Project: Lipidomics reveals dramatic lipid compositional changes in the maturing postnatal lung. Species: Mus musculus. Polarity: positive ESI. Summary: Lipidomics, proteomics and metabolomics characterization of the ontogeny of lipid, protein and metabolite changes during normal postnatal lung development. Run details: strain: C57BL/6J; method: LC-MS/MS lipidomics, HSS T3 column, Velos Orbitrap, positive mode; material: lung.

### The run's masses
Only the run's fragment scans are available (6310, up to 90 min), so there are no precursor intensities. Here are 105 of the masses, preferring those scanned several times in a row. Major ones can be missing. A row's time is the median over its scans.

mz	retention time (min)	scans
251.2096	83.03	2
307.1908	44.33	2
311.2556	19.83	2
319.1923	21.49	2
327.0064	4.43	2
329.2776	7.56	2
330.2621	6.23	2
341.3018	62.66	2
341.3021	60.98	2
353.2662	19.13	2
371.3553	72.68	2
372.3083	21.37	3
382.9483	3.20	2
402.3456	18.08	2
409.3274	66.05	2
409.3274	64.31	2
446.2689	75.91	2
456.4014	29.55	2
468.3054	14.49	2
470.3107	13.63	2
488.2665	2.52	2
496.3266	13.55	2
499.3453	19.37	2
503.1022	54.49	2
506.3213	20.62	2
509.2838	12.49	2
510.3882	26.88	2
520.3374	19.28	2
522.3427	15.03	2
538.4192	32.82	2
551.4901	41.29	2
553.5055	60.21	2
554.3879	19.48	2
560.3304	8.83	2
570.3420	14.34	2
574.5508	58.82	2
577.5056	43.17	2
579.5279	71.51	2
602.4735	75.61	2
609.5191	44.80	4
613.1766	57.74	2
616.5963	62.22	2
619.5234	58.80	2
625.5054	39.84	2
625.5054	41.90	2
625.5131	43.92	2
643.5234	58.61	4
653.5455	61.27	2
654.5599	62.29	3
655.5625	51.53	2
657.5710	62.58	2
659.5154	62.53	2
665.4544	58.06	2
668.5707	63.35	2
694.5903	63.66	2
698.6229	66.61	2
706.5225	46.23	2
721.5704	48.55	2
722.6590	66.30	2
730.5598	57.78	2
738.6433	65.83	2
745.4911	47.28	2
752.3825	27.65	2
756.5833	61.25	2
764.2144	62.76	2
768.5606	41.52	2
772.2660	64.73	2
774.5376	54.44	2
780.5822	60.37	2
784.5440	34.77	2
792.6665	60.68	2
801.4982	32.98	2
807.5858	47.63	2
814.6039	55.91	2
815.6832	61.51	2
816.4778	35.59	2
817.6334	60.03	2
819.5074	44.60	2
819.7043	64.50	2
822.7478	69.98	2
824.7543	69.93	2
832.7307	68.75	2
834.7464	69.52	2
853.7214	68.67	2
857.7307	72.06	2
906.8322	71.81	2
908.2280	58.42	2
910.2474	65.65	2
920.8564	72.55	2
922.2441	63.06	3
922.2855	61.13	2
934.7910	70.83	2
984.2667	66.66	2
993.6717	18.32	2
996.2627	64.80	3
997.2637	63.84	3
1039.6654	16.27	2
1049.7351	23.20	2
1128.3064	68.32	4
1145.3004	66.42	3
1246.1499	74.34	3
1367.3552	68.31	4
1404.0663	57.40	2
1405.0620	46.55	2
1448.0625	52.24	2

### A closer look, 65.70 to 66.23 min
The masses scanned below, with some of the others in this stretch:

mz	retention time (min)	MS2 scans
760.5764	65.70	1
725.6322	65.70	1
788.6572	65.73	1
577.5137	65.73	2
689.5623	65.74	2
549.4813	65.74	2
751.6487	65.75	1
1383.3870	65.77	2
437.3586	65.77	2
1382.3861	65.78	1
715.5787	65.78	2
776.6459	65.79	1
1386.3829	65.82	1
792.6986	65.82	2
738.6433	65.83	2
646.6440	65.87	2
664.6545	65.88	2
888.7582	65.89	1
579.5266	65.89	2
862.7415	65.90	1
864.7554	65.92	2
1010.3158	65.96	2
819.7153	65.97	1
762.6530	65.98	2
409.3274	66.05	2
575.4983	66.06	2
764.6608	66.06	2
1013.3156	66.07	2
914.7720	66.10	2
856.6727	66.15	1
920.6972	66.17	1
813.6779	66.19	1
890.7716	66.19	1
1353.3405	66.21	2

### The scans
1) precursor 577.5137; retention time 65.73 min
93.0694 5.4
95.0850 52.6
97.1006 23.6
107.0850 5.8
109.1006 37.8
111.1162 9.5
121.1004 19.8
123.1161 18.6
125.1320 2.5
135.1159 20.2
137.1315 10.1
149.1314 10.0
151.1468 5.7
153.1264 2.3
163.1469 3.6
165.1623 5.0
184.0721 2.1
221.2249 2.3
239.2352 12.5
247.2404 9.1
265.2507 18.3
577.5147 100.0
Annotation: The ion is C37H69O4+. Confidence 1.00. Class: Glycerolipids.
Assigned peaks: 93.0694 C7H9+; 95.0850 C7H11+; 97.1006 C7H13+; 107.0850 C8H11+; 109.1006 C8H13+; 111.1162 C8H15+; 121.1004 C9H13+; 123.1161 C9H15+; 125.1320 C9H17+; 135.1159 C10H15+; 137.1315 C10H17+; 149.1314 C11H17+; 151.1468 C11H19+; 153.1264 C10H17O+; 163.1469 C12H19+; 165.1623 C12H21+; 221.2249 C16H29+; 239.2352 C16H31O+; 247.2404 C18H31+; 265.2507 C18H33O+; 577.5147 precursor

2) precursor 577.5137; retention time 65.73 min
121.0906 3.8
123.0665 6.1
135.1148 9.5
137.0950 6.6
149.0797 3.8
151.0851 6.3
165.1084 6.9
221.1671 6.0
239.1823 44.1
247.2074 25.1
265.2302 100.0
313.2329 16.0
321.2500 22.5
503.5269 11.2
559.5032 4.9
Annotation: The ion is C37H69O4+. This scan alone may not settle the call. Much of the strong signal is not assigned to this ion.

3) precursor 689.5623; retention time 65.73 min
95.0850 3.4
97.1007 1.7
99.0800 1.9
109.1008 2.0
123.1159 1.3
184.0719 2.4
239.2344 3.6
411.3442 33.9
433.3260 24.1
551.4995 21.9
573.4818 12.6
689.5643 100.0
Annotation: Ion C41H78NaO6+, likely [M+Na]+ of C41H78O6; structure open. Confidence 0.98. Class: Glycerolipids.
Assigned peaks: 95.0850 C7H11+; 97.1007 C7H13+; 99.0800 C6H11O+; 109.1008 C8H13+; 433.3260 C25H46NaO4+; 573.4818 C35H66NaO4+; 689.5643 precursor

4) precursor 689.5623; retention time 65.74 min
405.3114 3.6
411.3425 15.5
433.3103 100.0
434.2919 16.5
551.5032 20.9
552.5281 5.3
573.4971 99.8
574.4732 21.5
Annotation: The ion is C41H78NaO6+. This scan alone may not settle the call.

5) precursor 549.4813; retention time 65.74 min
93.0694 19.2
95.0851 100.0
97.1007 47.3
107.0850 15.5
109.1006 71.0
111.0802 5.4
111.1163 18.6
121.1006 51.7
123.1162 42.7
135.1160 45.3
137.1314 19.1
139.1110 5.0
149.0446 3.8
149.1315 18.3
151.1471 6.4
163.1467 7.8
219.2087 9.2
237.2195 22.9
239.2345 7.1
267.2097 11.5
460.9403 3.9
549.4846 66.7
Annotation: Ion C35H65O4+, likely [M+H-H2O]+ of C35H66O5; structure open. Confidence 0.91. Class: Glycerolipids.
Assigned peaks: 93.0694 C7H9+; 95.0851 C7H11+; 97.1007 C7H13+; 107.0850 C8H11+; 109.1006 C8H13+; 111.0802 C7H11O+; 111.1163 C8H15+; 121.1006 C9H13+; 123.1162 C9H15+; 135.1160 C10H15+; 137.1314 C10H17+; 139.1110 C9H15O+; 149.1315 C11H17+; 151.1471 C11H19+; 163.1467 C12H19+; 219.2087 C16H27+; 237.2195 C16H29O+; 239.2345 C16H31O+; 267.2097 C20H27+; 549.4846 precursor

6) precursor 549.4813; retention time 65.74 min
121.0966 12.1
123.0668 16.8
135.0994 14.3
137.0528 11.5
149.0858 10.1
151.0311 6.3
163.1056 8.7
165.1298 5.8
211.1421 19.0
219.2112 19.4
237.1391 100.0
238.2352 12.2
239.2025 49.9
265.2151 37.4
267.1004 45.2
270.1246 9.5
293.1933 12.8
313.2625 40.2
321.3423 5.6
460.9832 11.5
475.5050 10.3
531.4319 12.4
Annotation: The ion is C35H65O4+. This scan alone may not settle the call.

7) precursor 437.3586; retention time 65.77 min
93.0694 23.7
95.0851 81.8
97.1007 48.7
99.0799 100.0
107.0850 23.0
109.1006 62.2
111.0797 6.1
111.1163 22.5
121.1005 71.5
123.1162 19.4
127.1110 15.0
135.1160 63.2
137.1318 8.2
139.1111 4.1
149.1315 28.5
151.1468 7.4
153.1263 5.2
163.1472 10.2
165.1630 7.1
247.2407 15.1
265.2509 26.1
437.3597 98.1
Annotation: The ion is C27H49O4+. Confidence 0.99.
Assigned peaks: 93.0694 C7H9+; 95.0851 C7H11+; 97.1007 C7H13+; 99.0799 C6H11O+; 107.0850 C8H11+; 109.1006 C8H13+; 111.0797 C7H11O+; 111.1163 C8H15+; 121.1005 C9H13+; 123.1162 C9H15+; 127.1110 C8H15O+; 135.1160 C10H15+; 137.1318 C10H17+; 139.1111 C9H15O+; 149.1315 C11H17+; 151.1468 C11H19+; 153.1263 C10H17O+; 163.1472 C12H19+; 165.1630 C12H21+; 247.2407 C18H31+; 265.2509 C18H33O+; 437.3597 precursor

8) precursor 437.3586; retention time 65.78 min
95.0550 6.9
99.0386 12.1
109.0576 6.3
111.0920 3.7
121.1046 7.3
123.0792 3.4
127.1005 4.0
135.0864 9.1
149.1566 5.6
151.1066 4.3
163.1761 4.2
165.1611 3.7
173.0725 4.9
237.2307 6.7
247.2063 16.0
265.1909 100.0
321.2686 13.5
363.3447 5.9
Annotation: The ion is C27H49O4+. This scan alone may not settle the call. Much of the strong signal is not assigned to this ion.

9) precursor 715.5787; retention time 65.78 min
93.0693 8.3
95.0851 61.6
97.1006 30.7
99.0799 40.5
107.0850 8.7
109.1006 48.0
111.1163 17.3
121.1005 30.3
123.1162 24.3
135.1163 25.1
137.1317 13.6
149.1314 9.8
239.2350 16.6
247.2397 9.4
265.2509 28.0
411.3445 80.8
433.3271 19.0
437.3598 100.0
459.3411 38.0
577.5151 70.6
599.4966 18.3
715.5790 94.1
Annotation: Ion C43H80NaO6+, likely [M+Na]+ of C43H80O6; structure open. Confidence 0.97. Class: Glycerolipids.
Assigned peaks: 93.0693 C7H9+; 95.0851 C7H11+; 97.1006 C7H13+; 99.0799 C6H11O+; 107.0850 C8H11+; 109.1006 C8H13+; 111.1163 C8H15+; 121.1005 C9H13+; 123.1162 C9H15+; 135.1163 C10H15+; 137.1317 C10H17+; 149.1314 C11H17+; 239.2350 C16H31O+; 247.2397 C18H31+; 265.2509 C18H33O+; 411.3445 C25H47O4+; 459.3411 C27H48NaO4+; 599.4966 C37H68NaO4+; 715.5790 precursor

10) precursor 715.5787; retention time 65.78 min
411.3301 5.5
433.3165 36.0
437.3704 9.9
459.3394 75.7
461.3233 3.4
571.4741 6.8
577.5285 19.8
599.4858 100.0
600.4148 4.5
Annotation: The ion is C43H80NaO6+. This scan alone may not settle the call.

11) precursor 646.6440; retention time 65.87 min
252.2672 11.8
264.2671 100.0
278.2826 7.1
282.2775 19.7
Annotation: The ion is C43H84NO2+. Confidence 1.00. Class: Sphingolipids.
Assigned peaks: 252.2672 C17H34N+; 264.2671 C18H34N+; 278.2826 C19H36N+; 282.2775 C18H36NO+

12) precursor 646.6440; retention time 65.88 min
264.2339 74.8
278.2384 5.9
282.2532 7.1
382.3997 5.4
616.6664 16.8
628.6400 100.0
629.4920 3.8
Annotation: The ion is C43H84NO2+. This scan alone may not settle the call.

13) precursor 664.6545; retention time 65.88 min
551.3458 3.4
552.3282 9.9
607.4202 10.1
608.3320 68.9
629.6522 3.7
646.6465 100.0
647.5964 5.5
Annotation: Probably Cer 43:1;O2, C43H85NO3, as [M+H]+. Confidence 0.74.
Assigned peaks: 646.6465 C43H84NO2+ loss of H2O

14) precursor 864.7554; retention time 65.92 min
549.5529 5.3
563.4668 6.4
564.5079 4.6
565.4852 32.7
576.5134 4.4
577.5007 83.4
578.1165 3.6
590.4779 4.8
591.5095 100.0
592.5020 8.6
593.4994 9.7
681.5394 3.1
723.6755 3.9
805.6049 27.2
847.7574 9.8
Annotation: Best ion formula, uncertain: C53H102NO7+. This scan alone may not settle the call.

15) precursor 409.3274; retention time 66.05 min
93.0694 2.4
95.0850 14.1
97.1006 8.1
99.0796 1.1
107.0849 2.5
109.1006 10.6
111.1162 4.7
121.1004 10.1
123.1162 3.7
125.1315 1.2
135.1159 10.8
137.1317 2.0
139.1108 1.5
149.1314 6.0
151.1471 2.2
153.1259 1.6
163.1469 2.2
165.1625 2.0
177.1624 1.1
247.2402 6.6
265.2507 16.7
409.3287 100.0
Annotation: The ion is C25H45O4+. Confidence 1.00.
Assigned peaks: 93.0694 C7H9+; 95.0850 C7H11+; 97.1006 C7H13+; 99.0796 C6H11O+; 107.0849 C8H11+; 109.1006 C8H13+; 111.1162 C8H15+; 121.1004 C9H13+; 123.1162 C9H15+; 125.1315 C9H17+; 135.1159 C10H15+; 137.1317 C10H17+; 139.1108 C9H15O+; 149.1314 C11H17+; 151.1471 C11H19+; 153.1259 C10H17O+; 163.1469 C12H19+; 165.1625 C12H21+; 177.1624 C13H21+; 247.2402 C18H31+; 265.2507 C18H33O+; 409.3287 precursor

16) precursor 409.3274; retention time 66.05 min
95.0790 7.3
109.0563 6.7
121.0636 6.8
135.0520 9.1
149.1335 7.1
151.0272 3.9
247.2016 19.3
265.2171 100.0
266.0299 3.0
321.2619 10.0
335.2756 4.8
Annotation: The ion is C25H45O4+. This scan alone may not settle the call.

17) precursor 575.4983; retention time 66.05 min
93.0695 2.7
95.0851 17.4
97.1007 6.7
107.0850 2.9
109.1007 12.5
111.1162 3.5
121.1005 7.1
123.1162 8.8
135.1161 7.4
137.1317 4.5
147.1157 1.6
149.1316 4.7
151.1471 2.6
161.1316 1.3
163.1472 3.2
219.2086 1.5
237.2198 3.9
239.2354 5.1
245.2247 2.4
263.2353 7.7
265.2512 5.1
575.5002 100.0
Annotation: The ion is C37H67O4+. Confidence 0.99. Class: Glycerolipids.
Assigned peaks: 93.0695 C7H9+; 95.0851 C7H11+; 97.1007 C7H13+; 107.0850 C8H11+; 109.1007 C8H13+; 111.1162 C8H15+; 121.1005 C9H13+; 123.1162 C9H15+; 135.1161 C10H15+; 137.1317 C10H17+; 147.1157 C11H15+; 149.1316 C11H17+; 151.1471 C11H19+; 161.1316 C12H17+; 163.1472 C12H19+; 219.2086 C16H27+; 237.2198 C16H29O+; 239.2354 C16H31O+; 245.2247 C18H29+; 263.2353 C18H31O+; 265.2512 C18H33O+; 575.5002 precursor

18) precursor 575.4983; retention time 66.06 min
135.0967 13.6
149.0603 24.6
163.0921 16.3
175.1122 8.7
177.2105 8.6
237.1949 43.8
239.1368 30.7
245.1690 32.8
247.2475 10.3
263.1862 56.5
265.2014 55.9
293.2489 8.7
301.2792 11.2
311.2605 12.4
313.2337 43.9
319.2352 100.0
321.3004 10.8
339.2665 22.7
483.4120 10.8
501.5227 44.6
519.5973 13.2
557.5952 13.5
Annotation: The ion is C37H67O4+. This scan alone may not settle the call. Much of the strong signal is not assigned to this ion.

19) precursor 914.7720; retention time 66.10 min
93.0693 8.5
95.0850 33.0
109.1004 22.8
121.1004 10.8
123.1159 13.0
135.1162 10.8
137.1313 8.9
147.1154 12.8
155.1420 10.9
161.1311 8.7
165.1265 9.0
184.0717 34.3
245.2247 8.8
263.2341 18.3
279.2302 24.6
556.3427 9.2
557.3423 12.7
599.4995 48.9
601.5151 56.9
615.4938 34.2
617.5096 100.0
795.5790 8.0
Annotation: Level 4: C57H104NO7+.
Assigned peaks: 93.0693 C7H9+; 95.0850 C7H11+; 109.1004 C8H13+; 121.1004 C9H13+; 123.1159 C9H15+; 135.1162 C10H15+; 137.1313 C10H17+; 147.1154 C11H15+; 155.1420 C10H19O+; 161.1311 C12H17+; 165.1265 C11H17O+; 245.2247 C18H29+; 279.2302 C18H31O2+; 599.4995 C39H67O4+; 601.5151 C39H69O4+; 615.4938 C39H67O5+; 617.5096 C39H69O5+

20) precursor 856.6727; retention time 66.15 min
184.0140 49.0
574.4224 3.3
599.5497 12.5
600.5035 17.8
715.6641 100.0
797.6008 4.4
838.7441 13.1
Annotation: Best ion formula, uncertain: C49H95NO8P+.

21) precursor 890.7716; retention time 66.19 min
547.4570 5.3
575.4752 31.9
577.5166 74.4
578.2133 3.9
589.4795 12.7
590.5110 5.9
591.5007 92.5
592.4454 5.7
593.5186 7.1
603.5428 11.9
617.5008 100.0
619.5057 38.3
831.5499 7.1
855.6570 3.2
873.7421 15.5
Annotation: Best ion formula, uncertain: C55H104NO7+. Confidence 0.58.
Assigned peaks: 577.5166 C37H69O4+; 589.4795 C37H65O5+; 590.5110 C37H68NO4+; 617.5008 C38H67NO5+•

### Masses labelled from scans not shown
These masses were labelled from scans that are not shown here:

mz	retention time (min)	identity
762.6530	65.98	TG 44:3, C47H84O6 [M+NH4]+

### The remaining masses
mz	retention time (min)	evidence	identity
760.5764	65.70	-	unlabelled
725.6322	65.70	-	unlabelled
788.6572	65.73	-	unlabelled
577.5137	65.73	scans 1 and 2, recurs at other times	C37H69O4+ (perhaps background, or a peak's tail)
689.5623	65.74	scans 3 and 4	probably C41H78O6 [M+Na]+
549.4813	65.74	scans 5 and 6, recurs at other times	probably C35H66O5 [M+H-H2O]+ (perhaps background, or a peak's tail)
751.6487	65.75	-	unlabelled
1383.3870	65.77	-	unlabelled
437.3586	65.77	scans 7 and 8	C27H49O4+
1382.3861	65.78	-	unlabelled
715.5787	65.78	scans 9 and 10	probably C43H80O6 [M+Na]+
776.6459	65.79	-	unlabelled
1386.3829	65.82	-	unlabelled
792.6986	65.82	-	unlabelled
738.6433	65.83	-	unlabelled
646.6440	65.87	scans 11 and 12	C43H84NO2+
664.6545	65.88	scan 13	likely Cer 43:1;O2, C43H85NO3 [M+H]+
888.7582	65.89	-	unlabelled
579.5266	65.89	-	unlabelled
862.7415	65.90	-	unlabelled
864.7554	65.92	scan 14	tentatively C53H102NO7+
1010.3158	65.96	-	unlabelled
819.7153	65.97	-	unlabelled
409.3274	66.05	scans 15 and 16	C25H45O4+
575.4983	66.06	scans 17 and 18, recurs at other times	C37H67O4+ (perhaps background, or a peak's tail)
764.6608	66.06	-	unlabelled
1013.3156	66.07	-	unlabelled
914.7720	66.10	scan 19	C57H104NO7+
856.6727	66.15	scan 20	tentatively C49H95NO8P+
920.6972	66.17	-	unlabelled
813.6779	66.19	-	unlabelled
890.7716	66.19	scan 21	tentatively C55H104NO7+
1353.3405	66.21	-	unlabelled